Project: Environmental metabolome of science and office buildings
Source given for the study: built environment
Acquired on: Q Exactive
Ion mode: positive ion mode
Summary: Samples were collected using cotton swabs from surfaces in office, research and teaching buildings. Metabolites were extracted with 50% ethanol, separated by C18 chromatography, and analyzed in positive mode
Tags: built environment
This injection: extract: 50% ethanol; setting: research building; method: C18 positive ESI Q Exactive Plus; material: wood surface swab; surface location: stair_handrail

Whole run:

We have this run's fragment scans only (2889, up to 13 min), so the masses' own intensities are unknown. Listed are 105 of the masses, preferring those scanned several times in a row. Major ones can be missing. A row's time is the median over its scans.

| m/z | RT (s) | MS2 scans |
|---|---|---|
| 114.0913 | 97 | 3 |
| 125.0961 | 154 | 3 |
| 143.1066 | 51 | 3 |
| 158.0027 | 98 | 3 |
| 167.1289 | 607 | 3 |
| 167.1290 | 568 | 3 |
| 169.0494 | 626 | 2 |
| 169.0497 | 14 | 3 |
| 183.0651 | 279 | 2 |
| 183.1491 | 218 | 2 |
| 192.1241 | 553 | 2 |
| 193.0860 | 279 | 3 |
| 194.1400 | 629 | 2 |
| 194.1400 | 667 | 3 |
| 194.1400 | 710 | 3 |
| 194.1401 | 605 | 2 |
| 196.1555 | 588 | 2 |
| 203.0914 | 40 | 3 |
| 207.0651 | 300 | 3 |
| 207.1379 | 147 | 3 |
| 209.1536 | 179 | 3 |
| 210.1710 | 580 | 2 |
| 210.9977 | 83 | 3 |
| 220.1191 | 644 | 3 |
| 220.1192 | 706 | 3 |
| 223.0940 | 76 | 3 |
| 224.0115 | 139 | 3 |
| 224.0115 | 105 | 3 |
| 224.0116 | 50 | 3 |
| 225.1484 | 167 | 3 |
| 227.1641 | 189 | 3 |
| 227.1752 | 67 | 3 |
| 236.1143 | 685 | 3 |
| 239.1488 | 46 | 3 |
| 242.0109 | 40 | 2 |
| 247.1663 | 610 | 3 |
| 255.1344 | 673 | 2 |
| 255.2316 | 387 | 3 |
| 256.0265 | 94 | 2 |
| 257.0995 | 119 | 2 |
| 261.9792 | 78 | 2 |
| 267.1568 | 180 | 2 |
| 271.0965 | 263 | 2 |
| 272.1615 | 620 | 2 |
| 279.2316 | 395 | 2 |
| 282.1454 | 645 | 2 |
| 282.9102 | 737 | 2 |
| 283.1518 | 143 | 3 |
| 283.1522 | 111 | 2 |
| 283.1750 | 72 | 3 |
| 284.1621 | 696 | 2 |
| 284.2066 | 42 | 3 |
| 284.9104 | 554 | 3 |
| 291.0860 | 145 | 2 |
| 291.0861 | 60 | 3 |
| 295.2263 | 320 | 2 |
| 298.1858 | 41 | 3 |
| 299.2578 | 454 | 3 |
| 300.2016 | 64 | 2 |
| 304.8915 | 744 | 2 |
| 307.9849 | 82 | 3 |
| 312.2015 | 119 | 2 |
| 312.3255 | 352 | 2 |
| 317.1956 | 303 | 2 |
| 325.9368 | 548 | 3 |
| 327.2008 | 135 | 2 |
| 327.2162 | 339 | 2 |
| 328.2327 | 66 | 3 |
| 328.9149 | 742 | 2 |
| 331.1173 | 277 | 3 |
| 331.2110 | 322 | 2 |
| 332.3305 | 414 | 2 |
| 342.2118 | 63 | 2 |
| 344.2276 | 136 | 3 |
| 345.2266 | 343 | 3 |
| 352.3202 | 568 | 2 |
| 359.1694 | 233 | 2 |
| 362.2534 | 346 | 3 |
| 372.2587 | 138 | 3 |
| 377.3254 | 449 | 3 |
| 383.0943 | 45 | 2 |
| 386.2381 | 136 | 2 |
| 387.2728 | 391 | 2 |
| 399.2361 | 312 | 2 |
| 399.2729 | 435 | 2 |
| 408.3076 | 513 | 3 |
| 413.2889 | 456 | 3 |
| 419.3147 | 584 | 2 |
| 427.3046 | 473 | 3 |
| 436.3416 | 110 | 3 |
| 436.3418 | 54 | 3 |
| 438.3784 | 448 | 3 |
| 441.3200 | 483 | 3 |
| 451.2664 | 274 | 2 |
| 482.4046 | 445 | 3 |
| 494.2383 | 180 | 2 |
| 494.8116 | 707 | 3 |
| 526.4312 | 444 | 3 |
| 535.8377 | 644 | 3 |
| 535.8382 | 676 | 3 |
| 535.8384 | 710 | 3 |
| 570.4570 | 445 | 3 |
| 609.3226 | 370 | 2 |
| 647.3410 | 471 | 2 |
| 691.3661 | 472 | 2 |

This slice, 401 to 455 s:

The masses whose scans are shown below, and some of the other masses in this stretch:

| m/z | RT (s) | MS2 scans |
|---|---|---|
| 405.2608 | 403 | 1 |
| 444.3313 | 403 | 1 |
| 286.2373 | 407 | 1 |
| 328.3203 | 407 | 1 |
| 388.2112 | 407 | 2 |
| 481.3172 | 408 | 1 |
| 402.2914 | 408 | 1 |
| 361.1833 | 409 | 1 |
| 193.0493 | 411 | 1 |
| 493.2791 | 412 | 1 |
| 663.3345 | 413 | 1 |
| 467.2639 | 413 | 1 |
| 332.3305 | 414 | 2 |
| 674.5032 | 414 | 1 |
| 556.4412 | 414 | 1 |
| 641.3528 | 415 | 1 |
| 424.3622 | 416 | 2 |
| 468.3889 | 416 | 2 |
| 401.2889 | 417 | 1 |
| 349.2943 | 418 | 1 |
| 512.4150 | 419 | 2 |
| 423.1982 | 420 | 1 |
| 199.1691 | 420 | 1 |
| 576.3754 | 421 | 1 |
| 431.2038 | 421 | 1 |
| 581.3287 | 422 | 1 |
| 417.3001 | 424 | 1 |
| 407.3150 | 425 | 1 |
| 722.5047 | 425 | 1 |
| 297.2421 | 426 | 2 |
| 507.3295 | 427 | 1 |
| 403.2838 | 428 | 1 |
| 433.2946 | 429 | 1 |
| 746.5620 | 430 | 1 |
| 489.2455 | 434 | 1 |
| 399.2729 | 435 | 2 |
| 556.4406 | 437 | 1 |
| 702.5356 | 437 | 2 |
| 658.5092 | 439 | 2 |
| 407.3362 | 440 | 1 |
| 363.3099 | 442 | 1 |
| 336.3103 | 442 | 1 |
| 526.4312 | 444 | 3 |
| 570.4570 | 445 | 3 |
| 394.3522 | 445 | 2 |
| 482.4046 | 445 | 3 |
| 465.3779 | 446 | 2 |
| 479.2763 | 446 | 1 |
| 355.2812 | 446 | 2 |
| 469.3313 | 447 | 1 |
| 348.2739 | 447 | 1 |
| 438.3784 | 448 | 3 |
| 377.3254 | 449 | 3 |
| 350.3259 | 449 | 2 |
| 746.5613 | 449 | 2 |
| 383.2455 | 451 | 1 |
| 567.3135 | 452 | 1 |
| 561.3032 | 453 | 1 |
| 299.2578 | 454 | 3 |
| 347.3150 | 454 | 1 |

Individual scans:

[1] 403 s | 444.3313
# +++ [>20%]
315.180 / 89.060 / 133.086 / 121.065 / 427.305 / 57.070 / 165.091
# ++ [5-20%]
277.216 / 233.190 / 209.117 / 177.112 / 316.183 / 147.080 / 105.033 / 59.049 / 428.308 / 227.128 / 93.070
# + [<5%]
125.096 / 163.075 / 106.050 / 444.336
Composition C24H46NO6+; not identified further. Confidence 1.00.
Peaks: 57.070 C4H9+; 59.049 C3H7O+; 93.070 C7H9+; 105.033 C7H5O+; 121.065 C8H9O+; 125.096 C8H13O+; 147.080 C10H11O+; 163.075 C10H11O2+; 165.091 C10H13O2+; 209.117 C12H17O3+; 227.128 C12H19O4+; 233.190 C16H25O+; 315.180 C16H27O6+; 427.305 C24H43O6+; 444.336 C24H46NO6+ (precursor)

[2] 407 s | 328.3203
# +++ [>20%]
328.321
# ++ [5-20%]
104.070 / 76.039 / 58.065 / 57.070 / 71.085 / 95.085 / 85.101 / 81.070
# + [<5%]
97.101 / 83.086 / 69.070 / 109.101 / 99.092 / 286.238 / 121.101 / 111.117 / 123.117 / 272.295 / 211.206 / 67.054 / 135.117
Ion C20H42NO2+, likely [M+H]+ of C20H41NO2; structure open. Confidence 0.75.
Peaks: 57.070 C4H9+; 58.065 C3H8N+; 67.054 C5H7+; 69.070 C5H9+; 71.085 C5H11+; 76.039 C2H6NO2+; 81.070 C6H9+; 83.086 C6H11+; 85.101 C6H13+; 95.085 C7H11+; 97.101 C7H13+; 104.070 C4H10NO2+; 109.101 C8H13+; 111.117 C8H15+; 121.101 C9H13+; 123.117 C9H15+; 135.117 C10H15+; 211.206 C14H27O+; 272.295 C17H38NO+; 328.321 C20H42NO2+ (precursor)

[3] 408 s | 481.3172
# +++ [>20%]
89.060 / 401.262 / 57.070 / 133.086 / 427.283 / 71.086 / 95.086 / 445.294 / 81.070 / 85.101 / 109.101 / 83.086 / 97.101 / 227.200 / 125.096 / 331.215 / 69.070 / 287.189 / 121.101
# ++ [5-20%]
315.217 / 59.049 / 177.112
Small ions: 133.086 C6H13O3+, 125.096 C8H13O+, 121.101 C9H13+, 109.101 C8H13+, 97.101 C7H13+, 95.086 C7H11+, 89.060 C4H9O2+, 85.101 C6H13+, 83.086 C6H11+, 81.070 C6H9+, 71.086 C5H11+, 69.070 C5H9+, 59.049 C3H7O+, 57.070 C4H9+. Often a marker: 133.086 (polyethylene glycol unit), 89.060 (polyethylene glycol unit); isomers are possible.

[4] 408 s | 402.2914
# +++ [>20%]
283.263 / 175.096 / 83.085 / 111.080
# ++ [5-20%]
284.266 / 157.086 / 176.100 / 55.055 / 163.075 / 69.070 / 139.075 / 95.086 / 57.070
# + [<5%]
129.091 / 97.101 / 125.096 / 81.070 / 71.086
Small ions: 157.086 C8H13O3+, 111.080 C7H11O+, 95.086 C7H11+, 83.085 C6H11+, 69.070 C5H9+, 57.070 C4H9+, 55.055 C4H7+.

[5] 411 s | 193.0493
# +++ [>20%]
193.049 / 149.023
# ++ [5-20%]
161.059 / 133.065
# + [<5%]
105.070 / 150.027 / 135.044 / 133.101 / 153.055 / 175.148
Composition C10H9O4+; not identified further. Confidence 0.98.
Peaks: 105.070 C8H9+; 149.023 C8H5O3+; 193.049 C10H9O4+ (precursor)
Possible structures (probability): 4-[(2-hydroxyethoxy)carbonyl]benzoic acid, O=C(O)c1ccc(C(=O)OCCO)cc1 as [M+H-H2O]+: 14%; 3,4-dihydro-2,5-benzodioxocine-1,6-dione, O=C1OCCOC(=O)c2ccccc21 as [M+H]+: 9%; 3,6-dioxabicyclo[6.3.1]dodeca-1(12),8,10-triene-2,7-dione, O=C1OCCOC(=O)c2cccc1c2 as [M+H]+: 7%; 3,6-dioxabicyclo[6.2.2]dodeca-1(10),8,11-triene-2,7-dione, O=C1OCCOC(=O)c2ccc1cc2 as [M+H]+: 5%; none of these: 65%

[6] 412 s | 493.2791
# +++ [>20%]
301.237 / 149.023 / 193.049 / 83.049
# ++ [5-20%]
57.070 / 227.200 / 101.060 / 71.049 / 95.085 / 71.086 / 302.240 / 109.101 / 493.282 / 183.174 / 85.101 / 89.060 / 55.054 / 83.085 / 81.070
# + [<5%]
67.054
Candidate ion formulas, none certain: C27H41O8+, score 0.88. Assuming C27H41O8+: assigned ions: 301.237 C17H33O4+, 227.200 C14H27O2+, 193.049 C10H9O4+, 183.174 C12H23O+, 149.023 C8H5O3+, 109.101 C8H13+, 101.060 C5H9O2+, 95.085 C7H11+, 85.101 C6H13+, 83.085 C6H11+, 83.049 C5H7O+, 81.070 C6H9+, 71.086 C5H11+, 71.049 C4H7O+, 57.070 C4H9+, 55.054 C4H7+.

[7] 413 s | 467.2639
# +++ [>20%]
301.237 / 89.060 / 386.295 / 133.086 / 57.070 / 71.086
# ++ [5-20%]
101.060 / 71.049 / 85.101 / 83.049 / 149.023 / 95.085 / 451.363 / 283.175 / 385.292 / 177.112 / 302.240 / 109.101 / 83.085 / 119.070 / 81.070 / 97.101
Ion C25H39O8+, likely [M+H]+ of C25H38O8; structure open. Confidence 0.94.
Peaks: 57.070 C4H9+; 71.049 C4H7O+; 71.086 C5H11+; 81.070 C6H9+; 83.049 C5H7O+; 83.085 C6H11+; 85.101 C6H13+; 89.060 C4H9O2+; 95.085 C7H11+; 97.101 C7H13+; 101.060 C5H9O2+; 109.101 C8H13+; 119.070 C5H11O3+; 133.086 C6H13O3+; 149.023 C8H5O3+; 177.112 C8H17O4+; 283.175 C12H27O7+; 301.237 C17H33O4+
Possible structures for C25H38O8 [M+H]+ (probability): CCCCCCCCCCCC(=O)OCC(CO)(CO)COC(=O)c1ccccc1C(=O)O (in silico): 17%; none of these: 83%

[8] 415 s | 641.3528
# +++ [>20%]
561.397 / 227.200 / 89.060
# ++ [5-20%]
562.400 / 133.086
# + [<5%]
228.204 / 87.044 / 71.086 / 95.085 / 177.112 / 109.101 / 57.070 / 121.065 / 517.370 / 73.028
Precursor loses SO3 to 561.397. Small ions: 133.086 C6H13O3+, 89.060 C4H9O2+. Often a marker: 89.060 (polyethylene glycol unit); isomers are possible.

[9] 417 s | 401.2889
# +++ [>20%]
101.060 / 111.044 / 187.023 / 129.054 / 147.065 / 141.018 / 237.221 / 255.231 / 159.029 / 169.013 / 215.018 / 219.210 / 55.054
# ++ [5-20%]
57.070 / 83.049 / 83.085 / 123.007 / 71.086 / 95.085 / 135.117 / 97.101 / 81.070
Ion C22H41O6+, likely [M+H]+ of C22H40O6; structure open. Confidence 0.96.
Peaks: 55.054 C4H7+; 57.070 C4H9+; 71.086 C5H11+; 81.070 C6H9+; 83.049 C5H7O+; 83.085 C6H11+; 95.085 C7H11+; 97.101 C7H13+; 101.060 C5H9O2+; 111.044 C6H7O2+; 129.054 C6H9O3+; 135.117 C10H15+; 141.018 C6H5O4+; 147.065 C6H11O4+; 159.029 C6H7O5+; 219.210 C16H27+; 237.221 C16H29O+; 255.231 C16H31O2+

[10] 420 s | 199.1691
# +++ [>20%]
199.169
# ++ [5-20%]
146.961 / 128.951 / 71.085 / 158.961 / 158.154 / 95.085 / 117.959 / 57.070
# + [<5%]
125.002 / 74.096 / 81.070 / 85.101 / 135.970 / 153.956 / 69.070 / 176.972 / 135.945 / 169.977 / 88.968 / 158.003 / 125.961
Tentative composition C12H23O2+. Possibly formed in the source.

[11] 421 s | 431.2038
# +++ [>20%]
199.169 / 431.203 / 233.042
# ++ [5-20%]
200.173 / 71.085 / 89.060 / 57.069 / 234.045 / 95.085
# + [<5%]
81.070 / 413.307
Small ions: 95.085 C7H11+, 89.060 C4H9O2+, 57.069 C4H9+. Candidate ion formulas, none certain: C22H32NaO7+, score 0.33; C19H36KO8+, score 0.09.

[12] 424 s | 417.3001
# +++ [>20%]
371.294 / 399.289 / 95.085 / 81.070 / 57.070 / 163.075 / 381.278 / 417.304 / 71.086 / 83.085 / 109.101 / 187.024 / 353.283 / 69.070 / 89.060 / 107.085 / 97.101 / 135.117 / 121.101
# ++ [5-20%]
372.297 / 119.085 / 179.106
Tentative composition C26H41O4+. Confidence 0.90.
Peaks: 57.070 C4H9+; 69.070 C5H9+; 71.086 C5H11+; 81.070 C6H9+; 83.085 C6H11+; 95.085 C7H11+; 97.101 C7H13+; 107.085 C8H11+; 109.101 C8H13+; 119.085 C9H11+; 121.101 C9H13+; 135.117 C10H15+; 163.075 C10H11O2+; 179.106 C11H15O2+; 353.283 C25H37O+; 371.294 C25H39O2+; 381.278 C26H37O2+; 399.289 C26H39O3+; 417.304 C26H41O4+ (precursor)

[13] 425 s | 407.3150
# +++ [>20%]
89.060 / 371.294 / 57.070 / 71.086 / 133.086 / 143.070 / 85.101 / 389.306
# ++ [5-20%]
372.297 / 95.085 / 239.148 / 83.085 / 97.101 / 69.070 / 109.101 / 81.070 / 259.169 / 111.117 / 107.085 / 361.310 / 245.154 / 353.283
Ion C25H43O4+, likely [M+H]+ of C25H42O4; structure open. Confidence 0.75.
Peaks: 57.070 C4H9+; 69.070 C5H9+; 71.086 C5H11+; 81.070 C6H9+; 83.085 C6H11+; 85.101 C6H13+; 95.085 C7H11+; 97.101 C7H13+; 107.085 C8H11+; 109.101 C8H13+; 111.117 C8H15+; 143.070 C7H11O3+; 353.283 C25H37O+; 361.310 C24H41O2+; 371.294 C25H39O2+; 389.306 C25H41O3+

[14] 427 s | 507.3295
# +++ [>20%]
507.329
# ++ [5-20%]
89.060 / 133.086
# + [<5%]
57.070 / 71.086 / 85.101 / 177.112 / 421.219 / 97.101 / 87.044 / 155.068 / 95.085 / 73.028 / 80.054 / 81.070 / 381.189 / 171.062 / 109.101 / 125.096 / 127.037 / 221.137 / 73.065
Ion C27H48NaO7+, likely [M+Na]+ of C27H48O7; structure open. Confidence 0.97.
Peaks: 57.070 C4H9+; 71.086 C5H11+; 73.028 C3H5O2+; 73.065 C4H9O+; 81.070 C6H9+; 85.101 C6H13+; 87.044 C4H7O2+; 95.085 C7H11+; 97.101 C7H13+; 109.101 C8H13+; 125.096 C8H13O+; 127.037 C4H8NaO3+; 155.068 C6H12NaO3+; 171.062 C6H12NaO4+; 381.189 C18H30NaO7+; 421.219 C21H34NaO7+; 507.329 C27H48NaO7+ (precursor)
Possible structures for C27H48O7 [M+Na]+ (probability): CCCCCCC(C)(C)c1ccc(OCCOCCOCCOCCOCCOCCO)cc1: 35%; CCCCCCCCCc1ccc(OCCOCCOCCOCCOCCOCCO)cc1: 6%; none of these: 59%

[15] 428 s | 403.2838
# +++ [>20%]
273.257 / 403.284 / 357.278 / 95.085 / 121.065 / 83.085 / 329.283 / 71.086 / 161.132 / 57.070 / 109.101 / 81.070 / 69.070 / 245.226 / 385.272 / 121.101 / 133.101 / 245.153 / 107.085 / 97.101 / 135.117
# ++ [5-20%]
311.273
Composition C25H39O4+; not identified further. Confidence 0.99.
Peaks: 57.070 C4H9+; 69.070 C5H9+; 71.086 C5H11+; 81.070 C6H9+; 83.085 C6H11+; 95.085 C7H11+; 97.101 C7H13+; 107.085 C8H11+; 109.101 C8H13+; 121.065 C8H9O+; 121.101 C9H13+; 133.101 C10H13+; 135.117 C10H15+; 161.132 C12H17+; 245.153 C16H21O2+; 245.226 C18H29+; 273.257 C20H33+; 311.273 C23H35+; 329.283 C23H37O+; 357.278 C24H37O2+; 385.272 C25H37O3+; 403.284 C25H39O4+ (precursor)

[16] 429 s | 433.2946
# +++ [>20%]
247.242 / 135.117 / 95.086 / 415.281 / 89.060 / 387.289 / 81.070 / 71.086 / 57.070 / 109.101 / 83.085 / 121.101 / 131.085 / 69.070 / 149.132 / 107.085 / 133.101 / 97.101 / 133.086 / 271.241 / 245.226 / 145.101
Composition C26H41O5+; not identified further. Confidence 0.96.
Peaks: 57.070 C4H9+; 69.070 C5H9+; 71.086 C5H11+; 81.070 C6H9+; 83.085 C6H11+; 95.086 C7H11+; 97.101 C7H13+; 107.085 C8H11+; 109.101 C8H13+; 121.101 C9H13+; 131.085 C10H11+; 133.101 C10H13+; 135.117 C10H15+; 145.101 C11H13+; 149.132 C11H17+; 245.226 C18H29+; 247.242 C18H31+; 271.241 C20H31+; 387.289 C25H39O3+

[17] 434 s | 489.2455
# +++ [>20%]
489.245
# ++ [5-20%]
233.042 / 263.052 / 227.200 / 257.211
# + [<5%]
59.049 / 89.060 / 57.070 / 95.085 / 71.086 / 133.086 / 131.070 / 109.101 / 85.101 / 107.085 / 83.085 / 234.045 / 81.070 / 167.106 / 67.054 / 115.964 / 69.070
Tentative composition C25H38NaO8+. Confidence 0.61.
Peaks: 57.070 C4H9+; 59.049 C3H7O+; 67.054 C5H7+; 69.070 C5H9+; 71.086 C5H11+; 81.070 C6H9+; 83.085 C6H11+; 85.101 C6H13+; 89.060 C4H9O2+; 95.085 C7H11+; 107.085 C8H11+; 109.101 C8H13+; 131.070 C6H11O3+; 133.086 C6H13O3+; 167.106 C10H15O2+; 227.200 C14H27O2+; 233.042 C10H10NaO5+; 257.211 C15H29O3+; 263.052 C11H12NaO6+; 489.245 C25H38NaO8+ (precursor)

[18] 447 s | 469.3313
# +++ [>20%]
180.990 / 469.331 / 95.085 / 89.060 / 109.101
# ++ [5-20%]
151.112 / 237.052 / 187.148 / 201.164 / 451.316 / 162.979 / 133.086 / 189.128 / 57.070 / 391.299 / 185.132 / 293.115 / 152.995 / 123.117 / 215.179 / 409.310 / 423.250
Small ions: 151.112 C10H15O+, 133.086 C6H13O3+, 123.117 C9H15+, 109.101 C8H13+, 95.085 C7H11+, 89.060 C4H9O2+, 57.070 C4H9+. Often a marker: 89.060 (polyethylene glycol unit); isomers are possible.

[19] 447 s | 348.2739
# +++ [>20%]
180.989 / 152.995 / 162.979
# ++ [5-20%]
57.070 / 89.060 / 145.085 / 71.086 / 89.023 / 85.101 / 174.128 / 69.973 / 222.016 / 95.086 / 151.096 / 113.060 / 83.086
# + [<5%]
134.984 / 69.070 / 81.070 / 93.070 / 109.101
Small ions: 174.128 C12H16N+, 151.096 C6H15O4+, 113.060 C6H9O2+, 95.086 C7H11+, 89.060 C4H9O2+, 89.023 C3H5O3+, 85.101 C6H13+, 83.086 C6H11+, 71.086 C5H11+, 57.070 C4H9+.

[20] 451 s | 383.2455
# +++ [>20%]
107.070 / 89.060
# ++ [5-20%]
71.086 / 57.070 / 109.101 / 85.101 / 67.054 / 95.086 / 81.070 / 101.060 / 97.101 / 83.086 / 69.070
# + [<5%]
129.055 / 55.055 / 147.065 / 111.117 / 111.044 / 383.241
[M+H]+ of C18H38O6S; a weak lead is 2-(2-tetradecoxyethoxy)ethyl hydrogen sulfate, CCCCCCCCCCCCCCOCCOCCOS(=O)(=O)O or something close to it. Confidence 0.61. Class: Organic sulfuric acids and derivatives.
Peaks: 55.055 C4H7+; 57.070 C4H9+; 67.054 C5H7+; 69.070 C5H9+; 71.086 C5H11+; 81.070 C6H9+; 83.086 C6H11+; 85.101 C6H13+; 89.060 C4H9O2+; 95.086 C7H11+; 97.101 C7H13+; 101.060 C5H9O2+; 107.070 C4H11O3+; 109.101 C8H13+; 129.055 C6H9O3+; 383.241 C18H39O6S+ (precursor)

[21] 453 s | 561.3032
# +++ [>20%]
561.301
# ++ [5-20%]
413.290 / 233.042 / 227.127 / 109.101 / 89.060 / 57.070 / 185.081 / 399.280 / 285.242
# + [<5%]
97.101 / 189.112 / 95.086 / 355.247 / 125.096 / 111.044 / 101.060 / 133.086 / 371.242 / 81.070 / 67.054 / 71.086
Small ions: 133.086 C6H13O3+, 125.096 C8H13O+, 111.044 C6H7O2+, 109.101 C8H13+, 101.060 C5H9O2+, 97.101 C7H13+, 95.086 C7H11+, 89.060 C4H9O2+, 81.070 C6H9+, 71.086 C5H11+, 67.054 C5H7+, 57.070 C4H9+. Often a marker: 133.086 (polyethylene glycol unit), 89.060 (polyethylene glycol unit); isomers are possible. Candidate ion formulas, none certain: C29H46NaO9+, score 0.14.

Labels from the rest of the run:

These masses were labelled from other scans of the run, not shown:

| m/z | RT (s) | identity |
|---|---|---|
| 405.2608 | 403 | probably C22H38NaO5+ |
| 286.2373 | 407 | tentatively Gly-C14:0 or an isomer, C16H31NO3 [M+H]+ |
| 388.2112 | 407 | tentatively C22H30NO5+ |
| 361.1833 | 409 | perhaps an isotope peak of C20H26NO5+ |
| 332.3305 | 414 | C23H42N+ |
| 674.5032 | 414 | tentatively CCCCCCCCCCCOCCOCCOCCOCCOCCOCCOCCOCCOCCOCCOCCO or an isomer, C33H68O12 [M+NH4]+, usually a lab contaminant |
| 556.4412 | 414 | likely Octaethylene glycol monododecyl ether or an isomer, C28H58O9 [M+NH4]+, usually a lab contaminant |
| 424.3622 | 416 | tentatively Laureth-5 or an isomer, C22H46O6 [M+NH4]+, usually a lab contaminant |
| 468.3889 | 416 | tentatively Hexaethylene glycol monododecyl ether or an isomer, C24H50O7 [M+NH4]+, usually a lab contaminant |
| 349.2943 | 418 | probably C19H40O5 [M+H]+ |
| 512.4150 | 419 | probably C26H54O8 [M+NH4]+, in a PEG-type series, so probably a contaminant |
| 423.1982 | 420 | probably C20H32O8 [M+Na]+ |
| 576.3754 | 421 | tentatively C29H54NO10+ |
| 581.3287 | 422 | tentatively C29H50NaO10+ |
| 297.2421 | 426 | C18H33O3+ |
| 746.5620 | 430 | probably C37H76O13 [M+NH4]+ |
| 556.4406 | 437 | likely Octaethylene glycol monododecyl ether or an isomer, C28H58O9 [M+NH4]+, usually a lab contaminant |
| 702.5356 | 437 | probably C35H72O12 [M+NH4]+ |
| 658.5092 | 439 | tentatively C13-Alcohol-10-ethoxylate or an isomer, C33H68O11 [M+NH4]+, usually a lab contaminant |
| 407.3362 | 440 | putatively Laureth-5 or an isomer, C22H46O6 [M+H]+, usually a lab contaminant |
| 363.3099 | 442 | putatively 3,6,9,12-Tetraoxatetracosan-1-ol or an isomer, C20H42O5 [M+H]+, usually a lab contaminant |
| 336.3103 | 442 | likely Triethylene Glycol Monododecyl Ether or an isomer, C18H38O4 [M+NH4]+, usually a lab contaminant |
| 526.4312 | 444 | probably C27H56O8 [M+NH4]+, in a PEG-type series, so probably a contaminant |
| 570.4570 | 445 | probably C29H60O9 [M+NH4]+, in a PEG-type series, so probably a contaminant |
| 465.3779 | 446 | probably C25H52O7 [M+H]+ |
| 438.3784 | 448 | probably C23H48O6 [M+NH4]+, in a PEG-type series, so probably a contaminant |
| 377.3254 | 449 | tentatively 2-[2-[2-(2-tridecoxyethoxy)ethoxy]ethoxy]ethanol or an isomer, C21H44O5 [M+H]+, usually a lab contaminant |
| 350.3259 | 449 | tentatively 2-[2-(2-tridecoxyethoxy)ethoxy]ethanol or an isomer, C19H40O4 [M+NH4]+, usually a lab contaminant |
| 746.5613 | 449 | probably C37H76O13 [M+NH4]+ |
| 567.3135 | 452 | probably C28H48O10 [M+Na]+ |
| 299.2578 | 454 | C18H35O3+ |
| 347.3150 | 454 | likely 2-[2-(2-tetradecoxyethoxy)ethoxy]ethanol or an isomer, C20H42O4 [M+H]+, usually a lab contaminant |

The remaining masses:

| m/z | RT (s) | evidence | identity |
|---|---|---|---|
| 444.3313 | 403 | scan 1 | C24H46NO6+ |
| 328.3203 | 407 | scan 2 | probably C20H41NO2 [M+H]+ |
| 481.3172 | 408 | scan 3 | not assigned |
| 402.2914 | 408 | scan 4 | not assigned |
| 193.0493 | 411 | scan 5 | C10H9O4+ |
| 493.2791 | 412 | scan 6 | not assigned |
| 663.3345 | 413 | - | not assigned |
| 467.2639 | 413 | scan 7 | probably C25H38O8 [M+H]+ |
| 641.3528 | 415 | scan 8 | not assigned |
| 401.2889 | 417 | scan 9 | probably C22H40O6 [M+H]+ |
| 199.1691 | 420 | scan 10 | tentatively C12H23O2+ |
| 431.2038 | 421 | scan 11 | not assigned |
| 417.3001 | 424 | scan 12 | tentatively C26H41O4+ |
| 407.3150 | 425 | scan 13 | probably C25H42O4 [M+H]+ |
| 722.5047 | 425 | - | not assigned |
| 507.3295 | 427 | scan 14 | probably C27H48O7 [M+Na]+ |
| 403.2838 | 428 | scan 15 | C25H39O4+ |
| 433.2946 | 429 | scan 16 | C26H41O5+ |
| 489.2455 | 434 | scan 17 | tentatively C25H38NaO8+ |
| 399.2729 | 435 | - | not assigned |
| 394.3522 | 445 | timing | probably [M+NH4]+ of the molecule that gives 377.3254 (C21H44O5), usually a lab contaminant |
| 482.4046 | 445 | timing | probably [M+NH4]+ of the molecule that gives 465.3779 (C25H52O7) |
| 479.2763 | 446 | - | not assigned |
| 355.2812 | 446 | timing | probably [M+Na]+ of the molecule that gives 350.3259 (tentatively 2-[2-(2-tridecoxyethoxy)ethoxy]ethanol or an isomer), usually a lab contaminant |
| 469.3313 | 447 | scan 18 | not assigned |
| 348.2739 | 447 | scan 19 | not assigned |
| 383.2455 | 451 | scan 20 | tentatively 2-(2-tetradecoxyethoxy)ethyl hydrogen sulfate or an isomer, C18H38O6S [M+H]+, usually a lab contaminant |
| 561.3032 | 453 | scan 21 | not assigned |

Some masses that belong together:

- At 446 s, 2 masses probably come from one molecule, C25H52O7: 465.3779 [M+H]+ and 482.4046 [M+NH4]+.
- At 449 s, 2 masses probably come from one molecule, tentatively 2-[2-[2-(2-tridecoxyethoxy)ethoxy]ethoxy]ethanol or an isomer (C21H44O5), usually a lab contaminant: 377.3254 [M+H]+ and 394.3522 [M+NH4]+.
- At 449 s, 2 masses probably come from one molecule, tentatively 2-[2-(2-tridecoxyethoxy)ethoxy]ethanol or an isomer (C19H40O4), usually a lab contaminant: 350.3259 [M+NH4]+ and 355.2812 [M+Na]+.